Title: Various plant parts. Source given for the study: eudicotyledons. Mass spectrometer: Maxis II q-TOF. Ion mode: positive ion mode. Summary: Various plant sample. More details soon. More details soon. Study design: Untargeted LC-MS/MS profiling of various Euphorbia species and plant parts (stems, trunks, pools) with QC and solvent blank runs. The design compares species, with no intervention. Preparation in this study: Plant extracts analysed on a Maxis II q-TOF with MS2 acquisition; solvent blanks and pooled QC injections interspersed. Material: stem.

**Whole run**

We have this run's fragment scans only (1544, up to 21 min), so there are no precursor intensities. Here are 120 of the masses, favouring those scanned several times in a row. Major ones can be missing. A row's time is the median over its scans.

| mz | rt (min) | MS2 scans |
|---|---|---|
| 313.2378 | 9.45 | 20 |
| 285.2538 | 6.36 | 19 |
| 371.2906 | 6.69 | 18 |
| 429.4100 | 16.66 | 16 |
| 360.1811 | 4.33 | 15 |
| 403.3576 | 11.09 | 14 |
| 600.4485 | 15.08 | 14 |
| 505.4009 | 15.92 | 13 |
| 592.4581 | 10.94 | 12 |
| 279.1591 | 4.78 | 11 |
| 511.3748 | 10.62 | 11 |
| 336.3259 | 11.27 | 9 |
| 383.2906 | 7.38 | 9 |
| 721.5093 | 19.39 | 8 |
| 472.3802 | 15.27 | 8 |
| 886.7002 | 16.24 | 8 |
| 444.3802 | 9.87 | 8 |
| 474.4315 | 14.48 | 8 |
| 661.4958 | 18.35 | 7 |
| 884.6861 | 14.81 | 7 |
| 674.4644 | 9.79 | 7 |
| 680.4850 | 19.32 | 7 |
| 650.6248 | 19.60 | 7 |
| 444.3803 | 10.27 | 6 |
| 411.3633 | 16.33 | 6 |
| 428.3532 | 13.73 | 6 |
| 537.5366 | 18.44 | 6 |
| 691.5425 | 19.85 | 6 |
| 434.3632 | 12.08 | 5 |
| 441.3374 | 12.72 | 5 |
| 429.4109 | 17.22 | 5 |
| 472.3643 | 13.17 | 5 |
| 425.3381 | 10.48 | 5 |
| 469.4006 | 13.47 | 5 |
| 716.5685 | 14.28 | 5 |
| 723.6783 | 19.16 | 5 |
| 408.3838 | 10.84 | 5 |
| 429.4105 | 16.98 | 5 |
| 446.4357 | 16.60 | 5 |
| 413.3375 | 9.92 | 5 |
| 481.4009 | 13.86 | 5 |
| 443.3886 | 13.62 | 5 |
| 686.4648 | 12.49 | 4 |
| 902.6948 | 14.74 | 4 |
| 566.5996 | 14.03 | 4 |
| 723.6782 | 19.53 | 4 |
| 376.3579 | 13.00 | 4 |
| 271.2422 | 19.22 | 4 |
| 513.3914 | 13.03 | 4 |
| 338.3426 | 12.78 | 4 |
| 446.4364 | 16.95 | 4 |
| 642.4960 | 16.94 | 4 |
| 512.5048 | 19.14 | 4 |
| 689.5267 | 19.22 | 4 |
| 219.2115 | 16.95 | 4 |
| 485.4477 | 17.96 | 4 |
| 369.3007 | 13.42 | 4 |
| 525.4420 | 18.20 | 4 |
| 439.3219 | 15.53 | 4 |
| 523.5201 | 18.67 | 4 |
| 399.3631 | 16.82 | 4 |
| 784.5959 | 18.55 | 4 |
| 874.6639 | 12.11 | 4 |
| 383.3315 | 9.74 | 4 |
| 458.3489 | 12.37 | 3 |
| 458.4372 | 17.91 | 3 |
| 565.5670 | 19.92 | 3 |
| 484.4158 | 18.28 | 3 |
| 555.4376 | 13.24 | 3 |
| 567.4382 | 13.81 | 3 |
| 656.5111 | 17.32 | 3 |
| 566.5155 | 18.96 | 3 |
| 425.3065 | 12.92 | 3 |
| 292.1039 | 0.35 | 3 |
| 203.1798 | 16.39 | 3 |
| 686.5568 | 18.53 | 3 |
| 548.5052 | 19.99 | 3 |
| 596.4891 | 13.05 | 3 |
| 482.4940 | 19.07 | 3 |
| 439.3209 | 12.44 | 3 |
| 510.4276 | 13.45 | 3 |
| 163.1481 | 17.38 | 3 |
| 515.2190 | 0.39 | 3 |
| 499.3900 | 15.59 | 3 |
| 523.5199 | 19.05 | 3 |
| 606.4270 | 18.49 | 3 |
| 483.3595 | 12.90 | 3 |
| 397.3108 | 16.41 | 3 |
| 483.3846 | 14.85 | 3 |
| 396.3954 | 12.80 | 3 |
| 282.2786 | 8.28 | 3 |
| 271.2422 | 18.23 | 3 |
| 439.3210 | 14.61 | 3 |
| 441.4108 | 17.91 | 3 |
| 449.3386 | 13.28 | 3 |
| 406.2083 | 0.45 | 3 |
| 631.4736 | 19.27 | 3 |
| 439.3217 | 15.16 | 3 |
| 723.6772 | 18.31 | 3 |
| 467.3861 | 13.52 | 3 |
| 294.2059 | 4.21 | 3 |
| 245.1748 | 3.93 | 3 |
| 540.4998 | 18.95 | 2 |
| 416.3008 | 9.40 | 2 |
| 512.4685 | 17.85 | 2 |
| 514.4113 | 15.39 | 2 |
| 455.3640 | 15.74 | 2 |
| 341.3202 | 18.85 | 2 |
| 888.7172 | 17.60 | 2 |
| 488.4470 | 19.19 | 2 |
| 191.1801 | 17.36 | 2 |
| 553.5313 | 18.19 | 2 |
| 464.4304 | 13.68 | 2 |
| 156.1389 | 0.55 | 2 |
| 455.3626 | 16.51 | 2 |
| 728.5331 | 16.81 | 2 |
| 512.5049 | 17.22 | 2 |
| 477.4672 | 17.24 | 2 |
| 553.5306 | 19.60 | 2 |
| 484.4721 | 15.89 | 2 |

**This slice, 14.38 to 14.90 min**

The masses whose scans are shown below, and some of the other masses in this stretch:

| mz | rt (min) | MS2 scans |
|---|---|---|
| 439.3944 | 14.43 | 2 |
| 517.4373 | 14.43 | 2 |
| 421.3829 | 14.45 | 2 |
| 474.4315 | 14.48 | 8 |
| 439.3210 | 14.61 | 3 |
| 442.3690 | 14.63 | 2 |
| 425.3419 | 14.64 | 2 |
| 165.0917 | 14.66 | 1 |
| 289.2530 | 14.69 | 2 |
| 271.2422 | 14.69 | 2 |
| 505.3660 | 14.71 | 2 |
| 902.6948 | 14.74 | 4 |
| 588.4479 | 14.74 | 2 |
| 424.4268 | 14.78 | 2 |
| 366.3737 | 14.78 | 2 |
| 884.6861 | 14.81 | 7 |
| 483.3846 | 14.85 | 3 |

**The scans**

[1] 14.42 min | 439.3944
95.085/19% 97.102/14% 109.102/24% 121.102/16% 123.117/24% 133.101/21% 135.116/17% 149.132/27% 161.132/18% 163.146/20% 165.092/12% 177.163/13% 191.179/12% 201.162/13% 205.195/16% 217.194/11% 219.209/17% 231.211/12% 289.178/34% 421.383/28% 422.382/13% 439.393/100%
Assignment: Ion formula C31H51O+; adduct and structure open.
Assigned peaks: 95.085: C7H11+; 97.102: C7H13+; 109.102: C8H13+; 133.101: C10H13+; 161.132: C12H17+; 177.163: C13H21+; 191.179: C14H23+; 201.162: C15H21+; 205.195: C15H25+; 217.194: C16H25+; 231.211: C17H27+; 421.383: C31H49+; 439.393: precursor

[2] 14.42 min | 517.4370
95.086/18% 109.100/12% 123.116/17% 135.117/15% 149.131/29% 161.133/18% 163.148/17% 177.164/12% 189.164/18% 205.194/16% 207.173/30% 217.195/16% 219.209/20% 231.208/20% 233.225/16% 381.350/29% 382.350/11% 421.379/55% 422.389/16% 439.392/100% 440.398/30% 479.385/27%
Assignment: Ranked ion formulas (unconfirmed): C32H57N2O3+ 0.53. If right, neutral C32H56N2O3, [M+H]+. Under C32H57N2O3+: assigned ions: 421.379 C26H49N2O2+, 233.225 C17H29+, 219.209 C16H27+, 217.195 C16H25+, 207.173 C14H23O+, 205.194 C15H25+, 189.164 C14H21+, 177.164 C13H21+, 161.133 C12H17+, 109.100 C8H13+, 95.086 C7H11+.

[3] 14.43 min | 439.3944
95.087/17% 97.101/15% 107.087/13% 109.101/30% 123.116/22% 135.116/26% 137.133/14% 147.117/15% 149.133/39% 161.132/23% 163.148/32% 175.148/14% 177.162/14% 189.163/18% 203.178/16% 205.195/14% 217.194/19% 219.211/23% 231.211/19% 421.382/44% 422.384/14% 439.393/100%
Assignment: Ion formula C31H51O+; adduct and structure open. Class: Prenol lipids.
Assigned peaks: 95.087: C7H11+; 97.101: C7H13+; 109.101: C8H13+; 137.133: C10H17+; 147.117: C11H15+; 161.132: C12H17+; 175.148: C13H19+; 189.163: C14H21+; 203.178: C15H23+; 205.195: C15H25+; 217.194: C16H25+; 219.211: C16H27+; 231.211: C17H27+; 421.382: C31H49+; 439.393: precursor

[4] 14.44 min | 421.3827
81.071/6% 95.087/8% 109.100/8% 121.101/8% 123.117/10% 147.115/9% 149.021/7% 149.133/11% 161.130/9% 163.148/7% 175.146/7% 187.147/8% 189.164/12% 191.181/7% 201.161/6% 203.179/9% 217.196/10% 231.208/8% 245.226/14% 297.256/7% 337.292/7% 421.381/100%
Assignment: Ion formula probably C31H49+. A better scan would help confirm this.
Assigned peaks: 189.164: C14H21+; 203.179: C15H23+; 217.196: C16H25+; 245.226: C18H29+; 297.256: C22H33+; 421.381: precursor

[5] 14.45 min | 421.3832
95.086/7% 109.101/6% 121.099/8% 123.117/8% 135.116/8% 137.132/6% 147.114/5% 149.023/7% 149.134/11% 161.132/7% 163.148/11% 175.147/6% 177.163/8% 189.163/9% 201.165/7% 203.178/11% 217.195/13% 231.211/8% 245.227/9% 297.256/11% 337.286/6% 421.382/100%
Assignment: Ion formula C31H49+; adduct and structure open.
Assigned peaks: 95.086: C7H11+; 109.101: C8H13+; 137.132: C10H17+; 161.132: C12H17+; 177.163: C13H21+; 189.163: C14H21+; 203.178: C15H23+; 217.195: C16H25+; 231.211: C17H27+; 245.227: C18H29+; 297.256: C22H33+; 421.382: precursor

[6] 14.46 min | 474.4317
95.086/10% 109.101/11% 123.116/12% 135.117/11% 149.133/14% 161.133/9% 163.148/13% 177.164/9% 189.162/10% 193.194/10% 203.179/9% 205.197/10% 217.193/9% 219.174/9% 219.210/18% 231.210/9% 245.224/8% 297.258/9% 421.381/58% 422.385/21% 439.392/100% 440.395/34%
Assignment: C31H56NO2+; most likely C31H52O2 as [M+NH4]+. No structure assigned.
Assigned peaks: 95.086: C7H11+; 109.101: C8H13+; 161.133: C12H17+; 177.164: C13H21+; 189.162: C14H21+; 193.194: C14H25+; 203.179: C15H23+; 219.174: C15H23O+; 219.210: C16H27+; 231.210: C17H27+; 421.381: C31H49+; 439.392: C31H51O+

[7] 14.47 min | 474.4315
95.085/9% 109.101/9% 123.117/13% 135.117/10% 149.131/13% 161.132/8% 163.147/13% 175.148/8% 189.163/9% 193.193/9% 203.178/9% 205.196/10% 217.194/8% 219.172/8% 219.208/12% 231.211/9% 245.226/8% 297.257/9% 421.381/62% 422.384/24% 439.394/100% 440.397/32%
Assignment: C31H56NO2+; most likely C31H52O2 as [M+NH4]+. No structure assigned.
Assigned peaks: 95.085: C7H11+; 109.101: C8H13+; 161.132: C12H17+; 175.148: C13H19+; 189.163: C14H21+; 203.178: C15H23+; 205.196: C15H25+; 217.194: C16H25+; 231.211: C17H27+; 245.226: C18H29+; 421.381: C31H49+; 439.394: C31H51O+

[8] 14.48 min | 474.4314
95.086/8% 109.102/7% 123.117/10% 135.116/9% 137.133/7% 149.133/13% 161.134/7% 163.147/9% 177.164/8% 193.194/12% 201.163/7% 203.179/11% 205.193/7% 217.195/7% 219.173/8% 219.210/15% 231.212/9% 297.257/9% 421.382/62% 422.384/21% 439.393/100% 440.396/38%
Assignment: C31H56NO2+; most likely C31H52O2 as [M+NH4]+. No structure assigned.
Assigned peaks: 95.086: C7H11+; 137.133: C10H17+; 177.164: C13H21+; 193.194: C14H25+; 201.163: C15H21+; 203.179: C15H23+; 217.195: C16H25+; 219.173: C15H23O+; 219.210: C16H27+; 231.212: C17H27+; 421.382: C31H49+; 439.393: C31H51O+

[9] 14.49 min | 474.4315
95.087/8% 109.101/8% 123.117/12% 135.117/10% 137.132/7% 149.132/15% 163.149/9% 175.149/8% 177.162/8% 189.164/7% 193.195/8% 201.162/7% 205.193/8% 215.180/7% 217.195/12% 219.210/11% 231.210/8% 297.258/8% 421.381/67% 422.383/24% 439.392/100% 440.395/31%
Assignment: C31H56NO2+; most likely C31H52O2 as [M+NH4]+. No structure assigned.
Assigned peaks: 109.101: C8H13+; 137.132: C10H17+; 175.149: C13H19+; 189.164: C14H21+; 193.195: C14H25+; 215.180: C16H23+; 217.195: C16H25+; 219.210: C16H27+; 231.210: C17H27+; 421.381: C31H49+; 439.392: C31H51O+

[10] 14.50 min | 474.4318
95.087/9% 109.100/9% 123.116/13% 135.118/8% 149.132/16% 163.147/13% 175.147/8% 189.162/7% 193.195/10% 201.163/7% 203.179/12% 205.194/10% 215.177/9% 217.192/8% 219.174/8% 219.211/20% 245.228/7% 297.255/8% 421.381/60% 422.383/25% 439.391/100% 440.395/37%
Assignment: C31H56NO2+; most likely C31H52O2 as [M+NH4]+. No structure assigned.
Assigned peaks: 109.100: C8H13+; 175.147: C13H19+; 193.195: C14H25+; 201.163: C15H21+; 203.179: C15H23+; 205.194: C15H25+; 219.174: C15H23O+; 219.211: C16H27+; 245.228: C18H29+; 421.381: C31H49+; 439.391: C31H51O+

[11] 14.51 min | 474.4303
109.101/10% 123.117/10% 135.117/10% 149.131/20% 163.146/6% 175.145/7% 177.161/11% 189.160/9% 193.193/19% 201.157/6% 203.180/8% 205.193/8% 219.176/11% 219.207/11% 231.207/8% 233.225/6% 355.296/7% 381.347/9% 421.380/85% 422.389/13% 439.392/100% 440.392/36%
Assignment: C31H56NO2+; most likely C31H52O2 as [M+NH4]+. No structure assigned. A better scan would help confirm this.
Assigned peaks: 109.101: C8H13+; 203.180: C15H23+; 233.225: C17H29+; 421.380: C31H49+; 422.389: C31H50+•; 439.392: C31H51O+

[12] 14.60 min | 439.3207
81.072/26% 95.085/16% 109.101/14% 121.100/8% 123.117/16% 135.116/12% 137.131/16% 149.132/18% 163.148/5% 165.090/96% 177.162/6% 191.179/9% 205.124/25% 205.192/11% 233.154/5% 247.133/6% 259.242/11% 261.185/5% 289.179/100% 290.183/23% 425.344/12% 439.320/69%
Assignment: Ion formula C29H43O3+; adduct and structure open.
Possible structures for C29H42O3 [M+H]+ (probability): CC(C)=CCCC(C)=CCCC(C)=CCCC1(C)CCc2c(C=O)c(O)c(C)c(C)c2O1 20%; CC(=CCCC(C)=CCCC1(C)CCc2c(C)c(O)c(C)c(C)c2O1)CCC=C1COC1 5%; CC(C)=CCCC(C)=CCCC(C)=CCCC1(C)CC(=O)c2c(C)c(O)c(C)c(C)c2O1 5%; CC(C)=CCCC(C)=CCCC(C)=CCCC1(C)CCc2cc(OC=O)c(C)c(C)c2O1 3%; not listed 67%
Assigned peaks: 95.085: C7H11+; 109.101: C8H13+; 165.090: C10H13O2+; 191.179: C14H23+; 233.154: C15H21O2+; 247.133: C15H19O3+; 259.242: C19H31+; 261.185: C17H25O2+; 289.179: C18H25O3+; 439.320: precursor

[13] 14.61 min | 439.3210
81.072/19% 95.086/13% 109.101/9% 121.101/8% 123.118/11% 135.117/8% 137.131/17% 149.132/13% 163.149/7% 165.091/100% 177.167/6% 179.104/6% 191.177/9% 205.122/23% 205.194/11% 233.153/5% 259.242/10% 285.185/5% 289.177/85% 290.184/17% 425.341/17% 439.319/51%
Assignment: Ion formula C29H43O3+; adduct and structure open.
Possible structures for C29H42O3 [M+H]+ (probability): CC(C)=CCCC(C)=CCCC(C)=CCCC1(C)CCc2c(C=O)c(O)c(C)c(C)c2O1 20%; CC(=CCCC(C)=CCCC1(C)CCc2c(C)c(O)c(C)c(C)c2O1)CCC=C1COC1 5%; CC(C)=CCCC(C)=CCCC(C)=CCCC1(C)CC(=O)c2c(C)c(O)c(C)c(C)c2O1 5%; CC(C)=CCCC(C)=CCCC(C)=CCCC1(C)CCc2cc(OC=O)c(C)c(C)c2O1 3%; not listed 67%
Assigned peaks: 95.086: C7H11+; 109.101: C8H13+; 137.131: C10H17+; 165.091: C10H13O2+; 205.122: C13H17O2+; 205.194: C15H25+; 233.153: C15H21O2+; 259.242: C19H31+; 285.185: C19H25O2+; 289.177: C18H25O3+; 439.319: precursor

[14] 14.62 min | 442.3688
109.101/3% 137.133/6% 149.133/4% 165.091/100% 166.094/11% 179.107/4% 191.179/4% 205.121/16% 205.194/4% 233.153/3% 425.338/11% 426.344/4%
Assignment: Ion formula C29H48NO2+; adduct and structure open. Class: Prenol lipids.
Assigned peaks: 137.133: C10H17+; 165.091: C10H13O2+; 191.179: C14H23+; 205.121: C13H17O2+; 205.194: C15H25+; 425.338: C29H45O2+

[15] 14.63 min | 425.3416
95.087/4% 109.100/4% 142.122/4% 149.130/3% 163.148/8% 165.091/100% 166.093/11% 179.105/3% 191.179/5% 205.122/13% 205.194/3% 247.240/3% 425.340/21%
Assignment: Tentatively alpha-Tocotrienol, CC(C)=CCCC(C)=CCCC(C)=CCCC1(C)CCc2c(C)c(O)c(C)c(C)c2O1 or a related isomer (C29H44O2, [M+H]+).
Possible structures for C29H44O2 [M+H]+ (probability): alpha-Tocotrienol, CC(C)=CCCC(C)=CCCC(C)=CCCC1(C)CCc2c(C)c(O)c(C)c(C)c2O1 37%; C=C(CCC=C(C)CCC=C(C)CCC=C(C)C)CCc1c(C)c(O)c(C)c(C)c1O 8%; COc1cc2c(c(C)c1C)OC(C)(CCC=C(C)CCC=C(C)CCC=C(C)C)CC2 4%; not listed 51%
Assigned peaks: 165.091: C10H13O2+; 191.179: C14H23+; 205.122: C13H17O2+; 425.340: precursor

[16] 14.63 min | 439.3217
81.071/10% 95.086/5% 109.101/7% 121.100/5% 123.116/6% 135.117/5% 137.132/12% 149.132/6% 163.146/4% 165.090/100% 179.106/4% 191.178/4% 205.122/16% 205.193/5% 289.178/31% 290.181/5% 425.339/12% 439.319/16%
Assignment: Ion formula C29H43O3+; adduct and structure open.
Assigned peaks: 95.086: C7H11+; 109.101: C8H13+; 137.132: C10H17+; 165.090: C10H13O2+; 191.178: C14H23+; 205.122: C13H17O2+; 289.178: C18H25O3+; 439.319: precursor

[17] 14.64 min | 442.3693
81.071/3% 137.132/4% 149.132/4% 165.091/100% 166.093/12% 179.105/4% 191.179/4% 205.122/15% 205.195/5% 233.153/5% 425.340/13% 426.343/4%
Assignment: Elutes with scan 15, and the two masses fit one molecule, C29H44O2, as [M+H]+ there and [M+NH4]+ here. That would make the ion C29H48NO2+.
Assigned peaks: 137.132: C10H17+; 165.091: C10H13O2+; 179.105: C11H15O2+; 205.122: C13H17O2+; 205.195: C15H25+; 233.153: C15H21O2+; 425.340: C29H45O2+

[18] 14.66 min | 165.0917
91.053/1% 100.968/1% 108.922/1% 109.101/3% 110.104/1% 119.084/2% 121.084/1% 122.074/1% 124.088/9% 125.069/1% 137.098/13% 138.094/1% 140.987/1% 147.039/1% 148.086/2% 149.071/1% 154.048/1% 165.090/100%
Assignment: Ion formula C10H13O2+; adduct and structure open. A better scan would help confirm this.

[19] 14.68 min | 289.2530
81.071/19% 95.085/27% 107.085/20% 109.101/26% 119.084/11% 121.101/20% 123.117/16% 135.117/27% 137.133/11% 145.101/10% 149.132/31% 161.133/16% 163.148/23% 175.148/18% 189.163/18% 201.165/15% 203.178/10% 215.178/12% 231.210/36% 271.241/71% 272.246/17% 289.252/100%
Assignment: Ion formula C20H33O+; adduct and structure open.
Assigned peaks: 95.085: C7H11+; 107.085: C8H11+; 109.101: C8H13+; 137.133: C10H17+; 145.101: C11H13+; 161.133: C12H17+; 175.148: C13H19+; 189.163: C14H21+; 201.165: C15H21+; 203.178: C15H23+; 215.178: C16H23+; 231.210: C17H27+; 271.241: C20H31+; 289.252: precursor

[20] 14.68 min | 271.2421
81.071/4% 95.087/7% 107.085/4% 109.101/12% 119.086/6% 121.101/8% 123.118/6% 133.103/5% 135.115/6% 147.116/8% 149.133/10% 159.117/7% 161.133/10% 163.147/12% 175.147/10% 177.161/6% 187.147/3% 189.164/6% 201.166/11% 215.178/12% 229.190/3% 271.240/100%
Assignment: Ion formula C20H31+; adduct and structure open.
Assigned peaks: 95.087: C7H11+; 107.085: C8H11+; 109.101: C8H13+; 119.086: C9H11+; 147.116: C11H15+; 159.117: C12H15+; 161.133: C12H17+; 175.147: C13H19+; 187.147: C14H19+; 189.164: C14H21+; 215.178: C16H23+; 271.240: precursor

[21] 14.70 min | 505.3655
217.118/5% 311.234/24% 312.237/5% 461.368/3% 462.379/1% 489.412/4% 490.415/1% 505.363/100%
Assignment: Ion formula C32H50NaO3+; adduct and structure open. This ion alone may not settle the call.
Assigned peaks: 217.118: C12H18NaO2+; 311.234: C20H32NaO+; 505.363: precursor

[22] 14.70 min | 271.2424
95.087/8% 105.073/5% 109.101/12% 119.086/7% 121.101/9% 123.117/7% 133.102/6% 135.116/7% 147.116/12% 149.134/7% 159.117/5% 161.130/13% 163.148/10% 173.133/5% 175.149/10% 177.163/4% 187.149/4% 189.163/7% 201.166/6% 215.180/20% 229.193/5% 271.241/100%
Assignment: Ion formula C20H31+; adduct and structure open.
Assigned peaks: 109.101: C8H13+; 119.086: C9H11+; 147.116: C11H15+; 159.117: C12H15+; 173.133: C13H17+; 175.149: C13H19+; 177.163: C13H21+; 187.149: C14H19+; 189.163: C14H21+; 215.180: C16H23+; 271.241: precursor

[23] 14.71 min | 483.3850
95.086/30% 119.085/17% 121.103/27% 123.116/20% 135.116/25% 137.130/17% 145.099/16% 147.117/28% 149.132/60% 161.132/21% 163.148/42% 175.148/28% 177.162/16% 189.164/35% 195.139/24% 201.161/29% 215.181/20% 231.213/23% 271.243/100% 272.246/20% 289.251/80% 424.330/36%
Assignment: Ion formula C32H51O3+; adduct and structure open.
Assigned peaks: 95.086: C7H11+; 119.085: C9H11+; 147.117: C11H15+; 161.132: C12H17+; 175.148: C13H19+; 177.162: C13H21+; 189.164: C14H21+; 271.243: C20H31+; 289.251: C20H33O+; 424.330: C29H44O2+•

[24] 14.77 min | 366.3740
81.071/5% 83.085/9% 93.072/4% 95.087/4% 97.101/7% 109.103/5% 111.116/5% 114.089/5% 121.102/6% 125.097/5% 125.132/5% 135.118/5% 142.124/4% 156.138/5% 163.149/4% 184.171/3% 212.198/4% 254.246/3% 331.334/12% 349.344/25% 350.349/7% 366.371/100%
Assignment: C24H48NO+; most likely C24H47NO as [M+H]+. No structure assigned. Class: Fatty Acyls.
Assigned peaks: 83.085: C6H11+; 97.101: C7H13+; 111.116: C8H15+; 125.097: C8H13O+; 125.132: C9H17+; 156.138: C9H18NO+; 254.246: C16H32NO+; 331.334: C24H43+; 349.344: C24H45O+; 366.371: precursor

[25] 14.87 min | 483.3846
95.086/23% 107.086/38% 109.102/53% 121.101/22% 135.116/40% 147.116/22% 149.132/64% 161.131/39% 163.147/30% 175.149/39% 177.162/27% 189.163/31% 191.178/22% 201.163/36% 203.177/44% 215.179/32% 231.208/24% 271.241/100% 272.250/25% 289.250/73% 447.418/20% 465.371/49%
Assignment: Ion formula C32H51O3+; adduct and structure open.
Assigned peaks: 95.086: C7H11+; 107.086: C8H11+; 109.102: C8H13+; 147.116: C11H15+; 161.131: C12H17+; 175.149: C13H19+; 189.163: C14H21+; 201.163: C15H21+; 215.179: C16H23+; 271.241: C20H31+; 272.250: C20H32+•; 465.371: C32H49O2+

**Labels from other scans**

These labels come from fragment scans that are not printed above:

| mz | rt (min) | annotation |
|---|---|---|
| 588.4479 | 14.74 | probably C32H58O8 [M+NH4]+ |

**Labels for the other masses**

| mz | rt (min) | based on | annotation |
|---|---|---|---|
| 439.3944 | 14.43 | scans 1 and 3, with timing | probably [M+H-H2O]+ of the molecule that gives 474.4315 (C31H52O2) |
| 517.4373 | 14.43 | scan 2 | unassigned |
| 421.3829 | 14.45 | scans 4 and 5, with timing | probably [M+H-2H2O]+ of the molecule that gives 474.4315 (C31H52O2) |
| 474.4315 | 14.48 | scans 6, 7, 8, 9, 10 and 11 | probably C31H52O2 [M+NH4]+ |
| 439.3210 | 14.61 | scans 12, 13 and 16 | C29H43O3+ |
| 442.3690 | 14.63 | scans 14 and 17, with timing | probably [M+NH4]+ of the molecule that gives 425.3419 (tentatively alpha-Tocotrienol or an isomer) |
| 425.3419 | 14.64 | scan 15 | tentatively alpha-Tocotrienol or an isomer, C29H44O2 [M+H]+ |
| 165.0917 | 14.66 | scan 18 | probably C10H13O2+ |
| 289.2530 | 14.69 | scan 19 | C20H33O+ |
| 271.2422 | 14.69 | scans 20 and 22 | C20H31+ |
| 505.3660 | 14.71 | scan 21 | probably C32H50NaO3+ |
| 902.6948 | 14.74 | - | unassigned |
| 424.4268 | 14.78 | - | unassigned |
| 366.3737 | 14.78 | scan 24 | probably C24H47NO [M+H]+ |
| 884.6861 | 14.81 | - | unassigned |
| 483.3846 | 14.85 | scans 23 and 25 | C32H51O3+ |

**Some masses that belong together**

- At 14.48 min, 3 masses probably come from one molecule, C31H52O2: 474.4315 [M+NH4]+, 439.3944 [M+H-H2O]+ and 421.3829 [M+H-2H2O]+.
- At 14.64 min, 2 masses probably come from one molecule, tentatively alpha-Tocotrienol or an isomer (C29H44O2): 425.3419 [M+H]+ and 442.3690 [M+NH4]+.